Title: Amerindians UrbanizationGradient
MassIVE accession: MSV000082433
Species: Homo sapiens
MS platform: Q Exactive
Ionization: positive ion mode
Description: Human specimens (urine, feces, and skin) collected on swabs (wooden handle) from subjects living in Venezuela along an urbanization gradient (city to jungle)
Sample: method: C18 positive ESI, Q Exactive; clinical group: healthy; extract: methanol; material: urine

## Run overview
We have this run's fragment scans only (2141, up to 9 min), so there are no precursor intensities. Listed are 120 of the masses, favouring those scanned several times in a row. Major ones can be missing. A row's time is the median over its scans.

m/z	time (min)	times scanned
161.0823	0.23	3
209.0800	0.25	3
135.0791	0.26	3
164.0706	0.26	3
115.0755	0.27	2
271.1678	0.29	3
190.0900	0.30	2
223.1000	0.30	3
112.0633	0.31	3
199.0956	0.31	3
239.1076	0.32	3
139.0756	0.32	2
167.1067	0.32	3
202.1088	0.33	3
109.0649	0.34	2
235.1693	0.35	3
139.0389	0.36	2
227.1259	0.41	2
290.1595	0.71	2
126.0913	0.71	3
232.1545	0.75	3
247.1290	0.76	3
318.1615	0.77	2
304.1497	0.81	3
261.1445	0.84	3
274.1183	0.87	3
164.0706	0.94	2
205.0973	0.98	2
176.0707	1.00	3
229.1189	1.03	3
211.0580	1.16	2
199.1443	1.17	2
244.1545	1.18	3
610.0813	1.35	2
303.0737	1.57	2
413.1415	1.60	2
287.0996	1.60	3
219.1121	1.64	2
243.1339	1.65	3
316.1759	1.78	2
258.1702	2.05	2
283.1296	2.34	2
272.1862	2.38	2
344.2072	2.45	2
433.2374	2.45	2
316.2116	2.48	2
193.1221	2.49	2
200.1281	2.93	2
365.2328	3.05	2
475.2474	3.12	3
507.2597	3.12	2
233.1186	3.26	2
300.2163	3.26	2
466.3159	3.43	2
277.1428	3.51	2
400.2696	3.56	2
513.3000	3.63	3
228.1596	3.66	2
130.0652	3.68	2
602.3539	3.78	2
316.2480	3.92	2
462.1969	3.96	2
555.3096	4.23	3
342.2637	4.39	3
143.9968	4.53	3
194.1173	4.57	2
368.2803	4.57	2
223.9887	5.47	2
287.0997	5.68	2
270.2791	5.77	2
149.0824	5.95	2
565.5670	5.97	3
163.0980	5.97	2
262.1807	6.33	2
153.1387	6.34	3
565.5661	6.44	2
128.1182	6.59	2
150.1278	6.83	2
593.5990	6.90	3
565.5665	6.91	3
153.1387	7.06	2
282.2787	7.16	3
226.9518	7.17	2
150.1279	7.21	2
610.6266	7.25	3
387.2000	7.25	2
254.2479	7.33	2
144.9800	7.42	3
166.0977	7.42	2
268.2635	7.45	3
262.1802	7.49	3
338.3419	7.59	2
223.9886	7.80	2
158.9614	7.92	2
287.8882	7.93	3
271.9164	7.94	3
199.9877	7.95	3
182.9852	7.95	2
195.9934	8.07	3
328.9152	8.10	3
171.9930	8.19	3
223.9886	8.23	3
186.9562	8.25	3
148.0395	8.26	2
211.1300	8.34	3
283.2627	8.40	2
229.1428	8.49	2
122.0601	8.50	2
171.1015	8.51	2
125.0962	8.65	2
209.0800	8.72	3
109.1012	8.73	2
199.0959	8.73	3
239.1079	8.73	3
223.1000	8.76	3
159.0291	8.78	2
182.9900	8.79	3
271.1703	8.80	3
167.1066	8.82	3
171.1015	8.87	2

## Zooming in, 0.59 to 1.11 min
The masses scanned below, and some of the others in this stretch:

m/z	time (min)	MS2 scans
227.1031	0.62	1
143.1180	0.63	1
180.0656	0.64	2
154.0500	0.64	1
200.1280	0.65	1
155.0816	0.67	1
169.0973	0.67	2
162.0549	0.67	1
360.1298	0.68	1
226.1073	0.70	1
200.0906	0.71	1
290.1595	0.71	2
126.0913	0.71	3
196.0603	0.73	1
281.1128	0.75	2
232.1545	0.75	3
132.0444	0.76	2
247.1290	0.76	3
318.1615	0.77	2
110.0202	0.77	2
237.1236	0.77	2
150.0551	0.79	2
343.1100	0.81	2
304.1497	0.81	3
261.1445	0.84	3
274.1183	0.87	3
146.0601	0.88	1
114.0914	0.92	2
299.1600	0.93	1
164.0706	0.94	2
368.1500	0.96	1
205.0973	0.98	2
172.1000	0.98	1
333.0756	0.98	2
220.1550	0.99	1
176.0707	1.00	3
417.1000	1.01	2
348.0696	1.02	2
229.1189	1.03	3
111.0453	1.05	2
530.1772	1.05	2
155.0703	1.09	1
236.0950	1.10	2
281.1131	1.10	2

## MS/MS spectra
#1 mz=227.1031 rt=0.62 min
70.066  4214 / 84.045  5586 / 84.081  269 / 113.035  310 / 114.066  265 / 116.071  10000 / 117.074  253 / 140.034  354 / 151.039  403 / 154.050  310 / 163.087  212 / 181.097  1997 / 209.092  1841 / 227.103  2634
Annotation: Neutral formula C10H14N2O4 ([M+H]+); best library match PyroGlu-Pro, SMILES O=C1CCC(C(=O)N2CCCC2C(=O)O)N1. Compound class: Organic acids and derivatives > Carboxylic acids and derivatives.
Annotated peaks: 70.066 C4H8N+ pyrrolinium (proline/pyrrolidine immonium) | 84.045 C4H6NO+ (piece *C1CCC(=O)N1) | 84.081 C5H10N+ | 116.071 C5H10NO2+ | 154.050 C7H8NO3+ (C3H7NO lost) | 181.097 C9H13N2O2+ (CH2O2 lost) | 209.092 C10H13N2O3+ (H2O lost) | 227.103 C10H15N2O4+ precursor

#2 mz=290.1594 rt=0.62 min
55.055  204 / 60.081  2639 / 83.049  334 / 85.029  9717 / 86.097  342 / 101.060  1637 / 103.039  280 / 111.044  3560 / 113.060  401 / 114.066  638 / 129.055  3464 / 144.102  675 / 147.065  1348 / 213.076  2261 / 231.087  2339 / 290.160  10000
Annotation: [M+H]+ of CAR 6:1;O2, C13H23NO6; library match, given at the level the spectrum supports. Belongs to acylcarnitine.
Annotated peaks: 55.055 C4H7+ | 60.081 C3H10N+ | 83.049 C5H7O+ | 85.029 C4H5O2+ | 101.060 C5H9O2+ | 103.039 C4H7O3+ | 111.044 C6H7O2+ | 129.055 C6H9O3+ | 144.102 C7H14NO2+ | 213.076 C10H13O5+ | 231.087 C10H15O6+ (C3H9N lost) | 290.160 C13H24NO6+ precursor

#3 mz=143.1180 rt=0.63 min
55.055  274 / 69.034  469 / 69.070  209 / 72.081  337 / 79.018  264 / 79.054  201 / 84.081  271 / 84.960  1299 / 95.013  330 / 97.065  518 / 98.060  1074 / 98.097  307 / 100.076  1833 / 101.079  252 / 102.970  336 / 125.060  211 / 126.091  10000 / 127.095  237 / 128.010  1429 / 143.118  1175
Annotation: The ion is C7H15N2O+. Confidence 0.99.
Annotated peaks: 69.034 C4H5O+ (C3H10N2 lost) | 97.065 C6H9O+ (CH6N2 lost) | 98.060 C5H8NO+ (C2H7N lost) | 100.076 C5H10NO+ (C2H5N lost) | 126.091 C7H12NO+ (NH3 lost) | 143.118 C7H15N2O+ precursor

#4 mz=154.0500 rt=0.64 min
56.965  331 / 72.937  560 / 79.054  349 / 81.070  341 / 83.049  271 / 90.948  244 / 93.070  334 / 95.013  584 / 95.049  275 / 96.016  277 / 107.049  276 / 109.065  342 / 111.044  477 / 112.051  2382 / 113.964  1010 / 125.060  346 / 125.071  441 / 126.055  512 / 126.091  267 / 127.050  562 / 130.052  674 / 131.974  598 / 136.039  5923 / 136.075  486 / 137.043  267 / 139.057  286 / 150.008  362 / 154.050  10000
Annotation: C7H8NO3+; most likely C7H7NO3 as [M+H]+. No structure assigned. Confidence 0.95.
Annotated peaks: 79.054 C6H7+ (CHNO3 lost) | 83.049 C5H7O+ (C2HNO2 lost) | 95.013 C5H3O2+ (C2H5NO lost) | 95.049 C6H7O+ (CHNO2 lost) | 111.044 C6H7O2+ (HNCO lost) | 126.055 C6H8NO2+ (CO lost) | 136.039 C7H6NO2+ (H2O lost) | 154.050 C7H8NO3+ precursor

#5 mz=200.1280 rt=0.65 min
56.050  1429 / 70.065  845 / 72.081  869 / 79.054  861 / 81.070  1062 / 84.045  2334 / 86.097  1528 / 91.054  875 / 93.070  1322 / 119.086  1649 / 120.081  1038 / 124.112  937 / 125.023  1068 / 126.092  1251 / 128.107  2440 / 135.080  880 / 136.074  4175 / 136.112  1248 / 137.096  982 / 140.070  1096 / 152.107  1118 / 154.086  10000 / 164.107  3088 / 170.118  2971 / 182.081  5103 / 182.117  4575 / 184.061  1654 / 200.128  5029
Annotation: The ion is C10H18NO3+. Confidence 0.99.
Annotated peaks: 56.050 C3H6N+ | 70.065 C4H8N+ | 72.081 C4H10N+ | 79.054 C6H7+ | 81.070 C6H9+ | 84.045 C4H6NO+ | 86.097 C5H12N+ | 91.054 C7H7+ | 93.070 C7H9+ | 119.086 C9H11+ | 120.081 C8H10N+ | 124.112 C8H14N+ (C2H4O3 lost) | 126.092 C7H12NO+ (C3H6O2 lost) | 128.107 C7H14NO+ (C3H4O2 lost) | 135.080 C9H11O+ | 136.112 C9H14N+ (CH2O2 + H2O lost) | 137.096 C9H13O+ (CH5NO2 lost) | 140.070 C7H10NO2+ (C3H8O lost) | 152.107 C9H14NO+ (CH4O2 lost) | 154.086 C8H12NO2+ (C2H6O lost) | 164.107 C10H14NO+ (2 H2O lost) | 170.118 C9H16NO2+ (CH2O lost) | 182.117 C10H16NO2+ (H2O lost) | 200.128 C10H18NO3+ precursor

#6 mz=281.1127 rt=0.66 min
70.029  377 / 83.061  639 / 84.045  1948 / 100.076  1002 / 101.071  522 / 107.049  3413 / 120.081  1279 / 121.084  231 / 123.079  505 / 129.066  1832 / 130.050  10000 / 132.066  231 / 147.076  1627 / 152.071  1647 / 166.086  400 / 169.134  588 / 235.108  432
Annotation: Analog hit: FA 9:4 amide of glutamine | [M+H]+ | delta +1.9793 | +O -CH2. Formula C13H16N2O5, [M+H]+. The scaffold is a hypothesis.
Annotated peaks: 83.061 C4H7N2+ | 84.045 C4H6NO+ | 101.071 C4H9N2O+ | 107.049 C7H7O+ | 120.081 C8H10N+ | 129.066 C5H9N2O2+ | 130.050 C5H8NO3+ | 147.076 C5H11N2O3+ | 152.071 C8H10NO2+ | 235.108 C12H15N2O3+ (CH2O2 lost)

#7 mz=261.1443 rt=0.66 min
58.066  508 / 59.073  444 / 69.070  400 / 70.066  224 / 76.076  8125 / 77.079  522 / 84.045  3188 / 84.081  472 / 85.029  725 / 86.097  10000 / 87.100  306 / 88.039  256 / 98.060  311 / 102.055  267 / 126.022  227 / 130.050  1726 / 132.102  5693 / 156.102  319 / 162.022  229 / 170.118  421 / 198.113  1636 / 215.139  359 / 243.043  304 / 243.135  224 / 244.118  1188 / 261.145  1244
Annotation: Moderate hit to gamma-Glutamylleucine, CC(C)CC(NC(=O)CCC(N)C(=O)O)C(=O)O; C11H20N2O5 as [M+H]+. The formula is firmer than the structure. (Carboxylic acids and derivatives).
Annotated peaks: 84.045 C4H6NO+ | 86.097 C5H12N+ | 102.055 C4H8NO2+ | 130.050 C5H8NO3+ | 132.102 C6H14NO2+ | 170.118 C9H16NO2+ (C2H5NO3 lost) | 198.113 C10H16NO3+ (CH5NO2 lost) | 243.135 C11H19N2O4+ (H2O lost) | 244.118 C11H18NO5+ (NH3 lost) | 261.145 C11H21N2O5+ precursor

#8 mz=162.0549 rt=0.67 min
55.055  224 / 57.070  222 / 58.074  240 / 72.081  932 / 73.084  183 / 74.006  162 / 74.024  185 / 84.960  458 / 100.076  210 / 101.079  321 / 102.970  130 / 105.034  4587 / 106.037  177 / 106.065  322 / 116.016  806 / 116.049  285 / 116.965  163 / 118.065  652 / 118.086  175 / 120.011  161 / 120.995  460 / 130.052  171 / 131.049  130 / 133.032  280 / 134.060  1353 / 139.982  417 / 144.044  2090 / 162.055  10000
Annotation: The ion is C9H8NO2+. Confidence 0.99.
Annotated peaks: 74.024 C2H4NO2+ (C7H4 lost) | 105.034 C7H5O+ (C2H3NO lost) | 106.065 C7H8N+ (C2O2 lost) | 116.049 C8H6N+ (CH2O2 lost) | 118.065 C8H8N+ (CO2 lost) | 134.060 C8H8NO+ (CO lost) | 144.044 C9H6NO+ (H2O lost) | 162.055 C9H8NO2+ precursor

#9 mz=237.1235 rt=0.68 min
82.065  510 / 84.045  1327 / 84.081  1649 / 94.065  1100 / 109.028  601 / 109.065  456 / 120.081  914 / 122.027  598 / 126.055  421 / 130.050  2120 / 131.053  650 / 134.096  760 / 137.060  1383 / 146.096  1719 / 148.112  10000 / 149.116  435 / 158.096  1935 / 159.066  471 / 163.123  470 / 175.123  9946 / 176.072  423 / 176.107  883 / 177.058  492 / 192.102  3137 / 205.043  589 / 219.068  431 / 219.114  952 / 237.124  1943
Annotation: The ion is C12H17N2O3+. Confidence 1.00.
Candidates for C12H18N2O4 [M+H-H2O]+, with the chance of each: pyrraline, NC(CCCCn1c(C=O)ccc1CO)C(=O)O, p=25% | not listed, p=75%
Annotated peaks: 82.065 C5H8N+ | 84.045 C4H6NO+ | 84.081 C5H10N+ | 94.065 C6H8N+ | 109.028 C6H5O2+ | 109.065 C7H9O+ | 120.081 C8H10N+ | 126.055 C6H8NO2+ | 130.050 C5H8NO3+ | 134.096 C9H12N+ | 137.060 C8H9O2+ | 146.096 C10H12N+ (C2H5NO3 lost) | 148.112 C10H14N+ (C2H3NO3 lost) | 158.096 C11H12N+ (CH5NO3 lost) | 163.123 C10H15N2+ (C2H2O3 lost) | 175.123 C11H15N2+ (CH2O3 lost) | 176.107 C11H14NO+ (CH3NO2 lost) | 192.102 C11H14NO2+ (CH3NO lost) | 219.114 C12H15N2O2+ (H2O lost) | 237.124 C12H17N2O3+ precursor

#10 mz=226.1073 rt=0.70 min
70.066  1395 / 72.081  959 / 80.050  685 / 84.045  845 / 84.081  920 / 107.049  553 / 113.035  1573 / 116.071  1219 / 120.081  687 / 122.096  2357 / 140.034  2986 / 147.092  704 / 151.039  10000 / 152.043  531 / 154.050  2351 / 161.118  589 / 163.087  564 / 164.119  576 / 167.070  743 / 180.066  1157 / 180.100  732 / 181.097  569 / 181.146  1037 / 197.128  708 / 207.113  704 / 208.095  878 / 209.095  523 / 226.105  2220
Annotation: C11H16NO4+; most likely C11H15NO4 as [M+H]+. No structure assigned. Confidence 0.92.
Annotated peaks: 70.066 C4H8N+ | 72.081 C4H10N+ | 80.050 C5H6N+ | 84.045 C4H6NO+ | 84.081 C5H10N+ | 107.049 C7H7O+ | 116.071 C5H10NO2+ | 120.081 C8H10N+ | 122.096 C8H12N+ | 140.034 C6H6NO3+ (C5H10O lost) | 151.039 C8H7O3+ (C3H9NO lost) | 154.050 C7H8NO3+ (C4H8O lost) | 167.070 C9H11O3+ (C2H5NO lost) | 180.066 C9H10NO3+ (C2H6O lost) | 226.105 C11H16NO4+ precursor

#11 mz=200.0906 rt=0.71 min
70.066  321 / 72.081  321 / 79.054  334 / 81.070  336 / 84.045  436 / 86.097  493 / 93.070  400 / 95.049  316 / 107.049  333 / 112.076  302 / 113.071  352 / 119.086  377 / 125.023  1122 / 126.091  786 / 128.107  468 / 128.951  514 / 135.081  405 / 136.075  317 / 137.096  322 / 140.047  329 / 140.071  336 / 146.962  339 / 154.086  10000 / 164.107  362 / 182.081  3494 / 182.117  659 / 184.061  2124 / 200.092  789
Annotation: The ion is C9H14NO4+. Confidence 0.99.
Annotated peaks: 84.045 C4H6NO+ | 86.097 C5H12N+ | 93.070 C7H9+ | 125.023 C6H5O3+ (C3H9NO lost) | 126.091 C7H12NO+ (C2H2O3 lost) | 128.107 C7H14NO+ (C2O3 lost) | 154.086 C8H12NO2+ (CH2O2 lost) | 182.081 C9H12NO3+ (H2O lost) | 184.061 C8H10NO4+ (CH4 lost) | 200.092 C9H14NO4+ precursor

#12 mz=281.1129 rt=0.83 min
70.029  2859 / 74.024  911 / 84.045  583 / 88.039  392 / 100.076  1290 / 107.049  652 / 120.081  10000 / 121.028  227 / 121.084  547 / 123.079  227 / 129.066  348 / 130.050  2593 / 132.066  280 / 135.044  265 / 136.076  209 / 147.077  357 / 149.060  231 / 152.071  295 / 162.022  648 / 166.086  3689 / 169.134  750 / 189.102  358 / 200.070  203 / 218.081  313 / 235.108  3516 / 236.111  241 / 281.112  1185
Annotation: [M+H]+ of C13H16N2O5; best candidate, uncertain: beta-aspartyl-phenylalanine, NC(CC(=O)NC(Cc1ccccc1)C(=O)O)C(=O)O. Confidence 0.59.
Candidates for C13H16N2O5 [M+H]+, with the chance of each: beta-aspartyl-phenylalanine, NC(CC(=O)NC(Cc1ccccc1)C(=O)O)C(=O)O, p=59% | Asp-Phe, NC(CC(=O)O)C(=O)NC(Cc1ccccc1)C(=O)O, p=5% | not listed, p=36%
Annotated peaks: 70.029 C3H4NO+ | 74.024 C2H4NO2+ | 84.045 C4H6NO+ | 100.076 C5H10NO+ | 107.049 C7H7O+ | 120.081 C8H10N+ | 130.050 C5H8NO3+ | 166.086 C9H12NO2+ | 235.108 C12H15N2O3+ (CH2O2 lost) | 281.112 C13H17N2O5+ precursor

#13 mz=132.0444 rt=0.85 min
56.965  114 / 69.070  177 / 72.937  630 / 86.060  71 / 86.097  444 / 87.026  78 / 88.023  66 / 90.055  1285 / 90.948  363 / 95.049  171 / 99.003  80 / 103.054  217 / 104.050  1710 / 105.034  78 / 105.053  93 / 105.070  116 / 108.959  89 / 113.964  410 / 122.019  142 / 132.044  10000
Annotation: The ion is C8H6NO+. Another ion of the same compound would help confirm this.

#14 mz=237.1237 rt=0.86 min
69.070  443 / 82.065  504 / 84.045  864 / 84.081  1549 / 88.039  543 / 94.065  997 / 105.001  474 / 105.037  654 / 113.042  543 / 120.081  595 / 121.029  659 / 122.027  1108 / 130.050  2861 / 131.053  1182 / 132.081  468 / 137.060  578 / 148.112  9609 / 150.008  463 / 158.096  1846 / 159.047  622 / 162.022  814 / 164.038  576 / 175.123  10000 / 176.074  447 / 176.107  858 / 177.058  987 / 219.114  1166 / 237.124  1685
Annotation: C12H17N2O3+; most likely C12H16N2O3 as [M+H]+. No structure assigned. Confidence 0.74.
Annotated peaks: 69.070 C5H9+ | 82.065 C5H8N+ | 84.045 C4H6NO+ | 84.081 C5H10N+ | 88.039 C3H6NO2+ | 94.065 C6H8N+ | 120.081 C8H10N+ | 121.029 C7H5O2+ | 130.050 C5H8NO3+ | 132.081 C9H10N+ | 137.060 C8H9O2+ | 148.112 C10H14N+ (C2H3NO3 lost) | 158.096 C11H12N+ (CH5NO3 lost) | 175.123 C11H15N2+ (CH2O3 lost) | 176.107 C11H14NO+ (CH3NO2 lost) | 219.114 C12H15N2O2+ (H2O lost) | 237.124 C12H17N2O3+ precursor

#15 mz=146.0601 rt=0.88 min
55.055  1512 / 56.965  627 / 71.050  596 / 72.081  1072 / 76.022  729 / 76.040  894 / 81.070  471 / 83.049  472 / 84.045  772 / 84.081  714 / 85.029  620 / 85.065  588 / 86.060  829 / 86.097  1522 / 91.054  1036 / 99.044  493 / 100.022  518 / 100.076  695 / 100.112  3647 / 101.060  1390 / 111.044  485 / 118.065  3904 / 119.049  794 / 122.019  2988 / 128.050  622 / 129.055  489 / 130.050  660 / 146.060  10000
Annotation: The ion is C9H8NO+. May be an in-source fragment.

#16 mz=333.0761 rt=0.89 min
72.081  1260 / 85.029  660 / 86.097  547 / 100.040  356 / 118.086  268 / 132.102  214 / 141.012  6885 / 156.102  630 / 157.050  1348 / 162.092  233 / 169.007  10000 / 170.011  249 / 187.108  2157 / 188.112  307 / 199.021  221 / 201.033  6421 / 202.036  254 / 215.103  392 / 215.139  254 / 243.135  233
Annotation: [M+H]+ of C12H16N2O7S, probably COC(=O)Cc1cn(C2OC(CO)C(O)C2O)c(=S)[nH]c1=O. Confidence 0.73. Likely class: Pyrimidine nucleosides.
Candidates, with the chance of each: COC(=O)Cc1cn(C2OC(CO)C(O)C2O)c(=S)[nH]c1=O as [M+H]+, p=73% | COC(=O)CSc1[nH]c(=O)cc[n+]1C1OC(CO)C(O)C1O as [M+H]+, p=4% | not listed, p=23%
Annotated peaks: 72.081 C4H10N+ | 85.029 C4H5O2+ | 86.097 C5H12N+ | 141.012 C5H5N2OS+ | 156.102 C8H14NO2+ | 157.050 C7H9O4+ | 169.007 C6H5N2O2S+ | 187.108 C8H15N2O3+ | 201.033 C7H9N2O3S+ (piece *n1cc(CC(=O)OC)c(=O)[nH]c1=S)

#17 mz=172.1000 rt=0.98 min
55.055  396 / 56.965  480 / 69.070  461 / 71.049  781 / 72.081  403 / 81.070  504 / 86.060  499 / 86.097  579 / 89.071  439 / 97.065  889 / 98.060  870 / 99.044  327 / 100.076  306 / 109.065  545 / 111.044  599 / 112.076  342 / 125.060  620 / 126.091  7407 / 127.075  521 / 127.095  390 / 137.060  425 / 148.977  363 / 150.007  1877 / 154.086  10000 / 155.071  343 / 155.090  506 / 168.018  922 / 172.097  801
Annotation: Unassigned.

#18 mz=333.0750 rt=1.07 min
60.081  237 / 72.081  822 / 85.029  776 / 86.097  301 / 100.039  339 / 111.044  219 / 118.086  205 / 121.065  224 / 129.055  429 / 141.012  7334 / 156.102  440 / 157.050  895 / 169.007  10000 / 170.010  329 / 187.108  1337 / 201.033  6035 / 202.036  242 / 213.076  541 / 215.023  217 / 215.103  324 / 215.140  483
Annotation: [M+H]+ of C12H16N2O7S, probably COC(=O)Cc1cn(C2OC(CO)C(O)C2O)c(=S)[nH]c1=O. Confidence 0.74. Likely class: Pyrimidine nucleosides.
Candidates, with the chance of each: COC(=O)Cc1cn(C2OC(CO)C(O)C2O)c(=S)[nH]c1=O as [M+H]+, p=74% | COC(=O)CSc1[nH]c(=O)cc[n+]1C1OC(CO)C(O)C1O as [M+H]+, p=4% | not listed, p=22%
Annotated peaks: 72.081 C4H10N+ | 85.029 C4H5O2+ | 129.055 C6H9O3+ | 141.012 C5H5N2OS+ | 156.102 C8H14NO2+ | 157.050 C7H9O4+ | 169.007 C6H5N2O2S+ | 187.108 C8H15N2O3+ | 201.033 C7H9N2O3S+ (piece *n1cc(CC(=O)OC)c(=O)[nH]c1=S) | 213.076 C10H13O5+

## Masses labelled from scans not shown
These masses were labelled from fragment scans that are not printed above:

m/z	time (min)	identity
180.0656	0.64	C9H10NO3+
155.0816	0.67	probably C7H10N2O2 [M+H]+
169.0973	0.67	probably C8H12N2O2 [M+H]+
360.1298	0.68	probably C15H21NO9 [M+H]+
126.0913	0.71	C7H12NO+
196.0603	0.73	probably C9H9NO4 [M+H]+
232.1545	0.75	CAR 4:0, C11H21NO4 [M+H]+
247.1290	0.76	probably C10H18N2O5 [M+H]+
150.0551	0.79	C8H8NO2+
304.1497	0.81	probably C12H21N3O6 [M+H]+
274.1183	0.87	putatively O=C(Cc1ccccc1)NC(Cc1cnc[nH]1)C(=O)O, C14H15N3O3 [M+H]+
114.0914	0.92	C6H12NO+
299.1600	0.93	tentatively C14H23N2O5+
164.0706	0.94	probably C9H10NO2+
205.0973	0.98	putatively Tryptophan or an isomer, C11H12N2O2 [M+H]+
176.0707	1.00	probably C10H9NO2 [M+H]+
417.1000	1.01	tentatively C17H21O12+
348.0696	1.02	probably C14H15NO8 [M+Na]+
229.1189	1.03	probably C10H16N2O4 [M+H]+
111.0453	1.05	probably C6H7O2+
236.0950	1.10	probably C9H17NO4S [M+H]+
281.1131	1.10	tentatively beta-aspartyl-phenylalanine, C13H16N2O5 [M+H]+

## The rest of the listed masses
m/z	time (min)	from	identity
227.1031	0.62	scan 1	putatively PyroGlu-Pro, C10H14N2O4 [M+H]+
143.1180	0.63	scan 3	C7H15N2O+
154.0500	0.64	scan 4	probably C7H7NO3 [M+H]+
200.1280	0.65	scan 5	C10H18NO3+
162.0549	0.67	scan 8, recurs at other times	C9H8NO2+ (perhaps background, or a peak's tail)
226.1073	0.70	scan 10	probably C11H15NO4 [M+H]+
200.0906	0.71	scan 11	C9H14NO4+
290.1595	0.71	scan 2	putatively CAR 6:1;O2, C13H23NO6 [M+H]+
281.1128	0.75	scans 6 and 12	tentatively beta-aspartyl-phenylalanine, C13H16N2O5 [M+H]+
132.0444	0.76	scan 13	probably C8H6NO+
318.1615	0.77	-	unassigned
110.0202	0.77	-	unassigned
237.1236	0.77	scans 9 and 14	probably C12H16N2O3 [M+H]+
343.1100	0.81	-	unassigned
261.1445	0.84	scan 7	tentatively gamma-Glutamylleucine or an isomer, C11H20N2O5 [M+H]+
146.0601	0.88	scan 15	probably C9H8NO+
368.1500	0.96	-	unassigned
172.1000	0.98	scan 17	unassigned
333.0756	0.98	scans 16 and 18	likely COC(=O)Cc1cn(C2OC(CO)C(O)C2O)c(=S)[nH]c1=O, C12H16N2O7S [M+H]+
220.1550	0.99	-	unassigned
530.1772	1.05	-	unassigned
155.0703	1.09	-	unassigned